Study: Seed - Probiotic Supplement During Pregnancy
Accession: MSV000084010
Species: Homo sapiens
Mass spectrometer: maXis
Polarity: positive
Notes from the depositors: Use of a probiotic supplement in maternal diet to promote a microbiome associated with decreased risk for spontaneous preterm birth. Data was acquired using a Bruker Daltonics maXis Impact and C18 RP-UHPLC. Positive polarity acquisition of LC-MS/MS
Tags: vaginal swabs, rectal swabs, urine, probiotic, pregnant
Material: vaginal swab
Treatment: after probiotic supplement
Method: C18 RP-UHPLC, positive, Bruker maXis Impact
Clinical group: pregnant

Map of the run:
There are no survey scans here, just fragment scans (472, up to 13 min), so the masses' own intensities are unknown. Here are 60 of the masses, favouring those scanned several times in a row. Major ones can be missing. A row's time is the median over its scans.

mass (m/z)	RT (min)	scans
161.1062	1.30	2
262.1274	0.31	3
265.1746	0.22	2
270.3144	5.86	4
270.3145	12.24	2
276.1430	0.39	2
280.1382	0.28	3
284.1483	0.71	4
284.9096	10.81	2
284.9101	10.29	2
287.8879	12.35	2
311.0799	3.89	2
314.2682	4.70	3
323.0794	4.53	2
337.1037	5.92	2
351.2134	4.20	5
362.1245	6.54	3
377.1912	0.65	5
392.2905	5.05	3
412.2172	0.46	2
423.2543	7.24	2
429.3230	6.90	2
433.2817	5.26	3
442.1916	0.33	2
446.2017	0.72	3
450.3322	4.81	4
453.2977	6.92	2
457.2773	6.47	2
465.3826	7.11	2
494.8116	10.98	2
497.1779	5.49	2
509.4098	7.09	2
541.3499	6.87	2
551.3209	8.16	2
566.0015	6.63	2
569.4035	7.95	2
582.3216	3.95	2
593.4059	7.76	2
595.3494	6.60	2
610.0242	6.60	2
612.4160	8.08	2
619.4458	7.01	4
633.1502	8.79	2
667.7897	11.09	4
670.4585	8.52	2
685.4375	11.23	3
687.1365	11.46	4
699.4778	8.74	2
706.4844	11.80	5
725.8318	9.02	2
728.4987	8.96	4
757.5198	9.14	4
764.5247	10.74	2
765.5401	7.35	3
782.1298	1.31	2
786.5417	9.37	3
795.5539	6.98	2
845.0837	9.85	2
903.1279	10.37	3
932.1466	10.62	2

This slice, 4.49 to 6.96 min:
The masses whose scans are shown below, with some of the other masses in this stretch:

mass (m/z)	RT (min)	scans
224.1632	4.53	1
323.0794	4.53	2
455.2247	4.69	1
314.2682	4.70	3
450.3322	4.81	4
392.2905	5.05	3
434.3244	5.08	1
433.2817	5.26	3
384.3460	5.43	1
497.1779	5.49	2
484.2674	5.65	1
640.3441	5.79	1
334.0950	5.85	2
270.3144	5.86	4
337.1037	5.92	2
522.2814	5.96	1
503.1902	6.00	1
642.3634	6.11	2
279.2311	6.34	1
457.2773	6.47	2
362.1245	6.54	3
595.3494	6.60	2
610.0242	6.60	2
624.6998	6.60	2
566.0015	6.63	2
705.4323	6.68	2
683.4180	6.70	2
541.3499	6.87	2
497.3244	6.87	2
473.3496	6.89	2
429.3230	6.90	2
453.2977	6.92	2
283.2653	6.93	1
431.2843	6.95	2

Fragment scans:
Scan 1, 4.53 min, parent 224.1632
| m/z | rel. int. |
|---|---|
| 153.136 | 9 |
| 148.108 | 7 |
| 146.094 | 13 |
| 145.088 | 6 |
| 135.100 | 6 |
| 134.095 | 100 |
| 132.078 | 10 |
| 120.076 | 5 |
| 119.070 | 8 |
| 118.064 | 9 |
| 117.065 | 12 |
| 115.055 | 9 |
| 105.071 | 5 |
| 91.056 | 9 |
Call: Tentative formulas, best first: C13H22NO2+, score 0.20.

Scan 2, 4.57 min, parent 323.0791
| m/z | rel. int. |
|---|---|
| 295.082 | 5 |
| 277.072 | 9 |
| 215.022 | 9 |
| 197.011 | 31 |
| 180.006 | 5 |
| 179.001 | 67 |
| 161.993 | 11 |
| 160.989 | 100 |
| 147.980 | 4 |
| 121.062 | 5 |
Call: Reads as metal adduct ion.

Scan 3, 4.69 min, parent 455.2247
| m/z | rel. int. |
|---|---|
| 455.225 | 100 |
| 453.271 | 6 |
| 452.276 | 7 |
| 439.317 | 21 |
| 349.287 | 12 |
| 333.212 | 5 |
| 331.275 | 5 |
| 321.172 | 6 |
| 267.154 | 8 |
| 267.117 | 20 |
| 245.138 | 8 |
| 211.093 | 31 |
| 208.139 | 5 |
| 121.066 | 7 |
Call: Ion formula probably C21H36NaO9+.
Fragment ions: 245.138 C12H21O5+ | 267.117 C12H20NaO5+ | 455.225 C21H36NaO9+ precursor

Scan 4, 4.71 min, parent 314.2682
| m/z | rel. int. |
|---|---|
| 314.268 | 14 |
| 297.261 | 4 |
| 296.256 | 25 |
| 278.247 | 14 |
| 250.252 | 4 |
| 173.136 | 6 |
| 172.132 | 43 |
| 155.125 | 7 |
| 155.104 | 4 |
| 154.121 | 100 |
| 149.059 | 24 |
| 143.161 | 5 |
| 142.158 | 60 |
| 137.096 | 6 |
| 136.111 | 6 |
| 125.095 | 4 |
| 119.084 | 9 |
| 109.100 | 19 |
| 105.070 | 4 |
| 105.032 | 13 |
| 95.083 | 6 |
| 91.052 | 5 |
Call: The ion is C18H36NO3+.
Fragment ions: 91.052 C7H7+ | 95.083 C7H11+ | 105.032 C7H5O+ | 105.070 C8H9+ | 109.100 C8H13+ | 119.084 C9H11+ | 125.095 C8H13O+ | 136.111 C9H14N+ | 137.096 C9H13O+ | 142.158 C9H20N+ | 154.121 C9H16NO+ | 155.104 C9H15O2+ | 172.132 C9H18NO2+ | 250.252 C17H32N+ (CH2O2 + H2O lost) | 278.247 C18H32NO+ (2 H2O lost) | 296.256 C18H34NO2+ (H2O lost) | 314.268 C18H36NO3+ precursor

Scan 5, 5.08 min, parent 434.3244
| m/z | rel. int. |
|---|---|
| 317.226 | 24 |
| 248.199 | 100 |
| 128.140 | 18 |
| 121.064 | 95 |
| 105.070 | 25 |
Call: Tentative formulas, best first: C26H44NO4+, score 0.32.

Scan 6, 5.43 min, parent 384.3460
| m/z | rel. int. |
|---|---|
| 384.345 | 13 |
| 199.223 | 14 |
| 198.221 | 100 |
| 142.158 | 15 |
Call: The ion is C23H46NO3+.
Fragment ions: 142.158 C9H20N+ | 198.221 C13H28N+ | 384.345 C23H46NO3+ precursor

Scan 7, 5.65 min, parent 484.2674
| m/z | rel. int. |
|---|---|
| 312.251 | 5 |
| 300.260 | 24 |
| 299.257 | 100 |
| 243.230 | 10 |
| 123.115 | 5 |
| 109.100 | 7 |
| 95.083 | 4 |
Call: The ion is C21H43NO9P+. Likely class: Glycerophospholipids.
Fragment ions: 95.083 C7H11+ | 109.100 C8H13+ | 123.115 C9H15+ | 243.230 C15H31O2+ | 299.257 C18H35O3+ | 312.251 C18H34NO3+

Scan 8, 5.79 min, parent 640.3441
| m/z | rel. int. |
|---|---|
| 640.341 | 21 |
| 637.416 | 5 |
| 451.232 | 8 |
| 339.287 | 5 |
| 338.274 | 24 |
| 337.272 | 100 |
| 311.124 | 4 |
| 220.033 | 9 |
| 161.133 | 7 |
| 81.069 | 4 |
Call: The ion is C29H55NO12P+. Likely class: Glycerophospholipids.
Fragment ions: 81.069 C6H9+ | 161.133 C12H17+ | 337.272 C21H37O3+ | 339.287 C21H39O3+ | 451.232 C17H40O11P+ | 640.341 C29H55NO12P+ precursor

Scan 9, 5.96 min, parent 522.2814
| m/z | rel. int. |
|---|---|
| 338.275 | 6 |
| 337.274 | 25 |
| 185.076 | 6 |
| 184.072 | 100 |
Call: A weak lead: LPS 18:2, C24H44NO9P, [M+H]+.
Fragment ions: 337.274 C21H37O3+

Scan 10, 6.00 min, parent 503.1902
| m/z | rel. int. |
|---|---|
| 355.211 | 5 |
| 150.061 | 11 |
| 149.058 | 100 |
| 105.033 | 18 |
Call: C26H31O10+; most likely C26H30O10 as [M+H]+. No structure assigned.
Fragment ions: 105.033 C7H5O+ | 149.058 C9H9O2+
Chance of each structure for C26H30O10 [M+H]+: 0.22 O=C(CCC(=O)OCCOCCOC(=O)c1ccccc1)OCCOCCOC(=O)c1ccccc1 (in silico) | 0.78 other

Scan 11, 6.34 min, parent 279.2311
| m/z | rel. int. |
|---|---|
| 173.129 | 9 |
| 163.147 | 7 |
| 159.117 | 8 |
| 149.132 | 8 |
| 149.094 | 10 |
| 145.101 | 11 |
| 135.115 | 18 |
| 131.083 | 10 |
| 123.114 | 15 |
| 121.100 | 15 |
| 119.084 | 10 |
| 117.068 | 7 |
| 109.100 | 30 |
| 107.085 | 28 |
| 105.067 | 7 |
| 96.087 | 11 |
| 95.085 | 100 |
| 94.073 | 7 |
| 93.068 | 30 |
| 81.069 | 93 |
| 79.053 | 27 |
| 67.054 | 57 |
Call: The ion is C18H31O2+. Likely class: Fatty Acyls.
Fragment ions: 67.054 C5H7+ | 79.053 C6H7+ | 81.069 C6H9+ | 93.068 C7H9+ | 95.085 C7H11+ | 105.067 C8H9+ | 107.085 C8H11+ | 109.100 C8H13+ | 117.068 C9H9+ | 119.084 C9H11+ | 121.100 C9H13+ | 123.114 C9H15+ | 131.083 C10H11+ | 135.115 C10H15+ | 145.101 C11H13+ | 149.094 C10H13O+ | 149.132 C11H17+ | 163.147 C12H19+

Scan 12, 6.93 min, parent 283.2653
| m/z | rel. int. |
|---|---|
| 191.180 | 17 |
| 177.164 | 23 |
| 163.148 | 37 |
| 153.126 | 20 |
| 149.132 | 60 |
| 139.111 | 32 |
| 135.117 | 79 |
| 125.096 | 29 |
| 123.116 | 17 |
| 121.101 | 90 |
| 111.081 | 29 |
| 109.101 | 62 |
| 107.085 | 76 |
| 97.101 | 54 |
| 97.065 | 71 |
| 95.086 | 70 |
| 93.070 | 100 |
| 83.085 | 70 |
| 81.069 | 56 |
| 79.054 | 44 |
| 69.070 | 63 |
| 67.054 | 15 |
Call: C18H35O2+; most likely C18H34O2 as [M+H]+. No structure assigned. Likely class: Fatty Acyls.
Fragment ions: 67.054 C5H7+ | 69.070 C5H9+ | 79.054 C6H7+ | 81.069 C6H9+ | 83.085 C6H11+ | 93.070 C7H9+ | 95.086 C7H11+ | 97.065 C6H9O+ | 97.101 C7H13+ | 107.085 C8H11+ | 109.101 C8H13+ | 111.081 C7H11O+ | 121.101 C9H13+ | 123.116 C9H15+ | 125.096 C8H13O+ | 135.117 C10H15+ | 139.111 C9H15O+ | 149.132 C11H17+ | 153.126 C10H17O+

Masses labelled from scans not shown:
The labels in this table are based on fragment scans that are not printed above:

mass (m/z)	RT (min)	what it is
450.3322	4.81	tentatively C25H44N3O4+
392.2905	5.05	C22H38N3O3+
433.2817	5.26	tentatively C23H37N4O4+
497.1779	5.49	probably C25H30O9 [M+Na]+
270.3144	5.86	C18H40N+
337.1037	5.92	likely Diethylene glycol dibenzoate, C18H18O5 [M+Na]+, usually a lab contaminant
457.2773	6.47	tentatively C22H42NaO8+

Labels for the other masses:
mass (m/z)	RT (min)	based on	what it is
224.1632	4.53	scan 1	unknown
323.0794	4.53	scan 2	probably a metal adduct ion
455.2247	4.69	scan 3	tentatively C21H36NaO9+
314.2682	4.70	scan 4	C18H36NO3+
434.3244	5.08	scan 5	unknown
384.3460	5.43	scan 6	C23H46NO3+
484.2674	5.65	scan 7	C21H43NO9P+
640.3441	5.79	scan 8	C29H55NO12P+
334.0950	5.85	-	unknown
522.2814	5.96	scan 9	tentatively LPS 18:2, C24H44NO9P [M+H]+
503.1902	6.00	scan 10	probably C26H30O10 [M+H]+
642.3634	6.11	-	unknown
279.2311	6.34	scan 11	C18H31O2+
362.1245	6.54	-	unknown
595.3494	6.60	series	probably an ethoxylated polymer, one of a series 44.026 Da apart in neutral mass
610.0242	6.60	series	probably an ethoxylated polymer, one of a series 44.026 Da apart in neutral mass
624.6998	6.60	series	probably an ethoxylated polymer, one of a series 44.026 Da apart in neutral mass
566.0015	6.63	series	probably an ethoxylated polymer, one of a series 44.026 Da apart in neutral mass
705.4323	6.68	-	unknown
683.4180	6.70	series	probably an ethoxylated polymer, one of a series 44.026 Da apart in neutral mass
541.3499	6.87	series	probably an ethoxylated polymer, one of a series 44.026 Da apart in neutral mass
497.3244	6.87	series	probably an ethoxylated polymer, one of a series 44.026 Da apart in neutral mass
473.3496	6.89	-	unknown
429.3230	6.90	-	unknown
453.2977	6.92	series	probably an ethoxylated polymer, one of a series 44.026 Da apart in neutral mass
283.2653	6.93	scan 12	probably C18H34O2 [M+H]+
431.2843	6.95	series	probably an ethoxylated polymer, one of a series 44.026 Da apart in neutral mass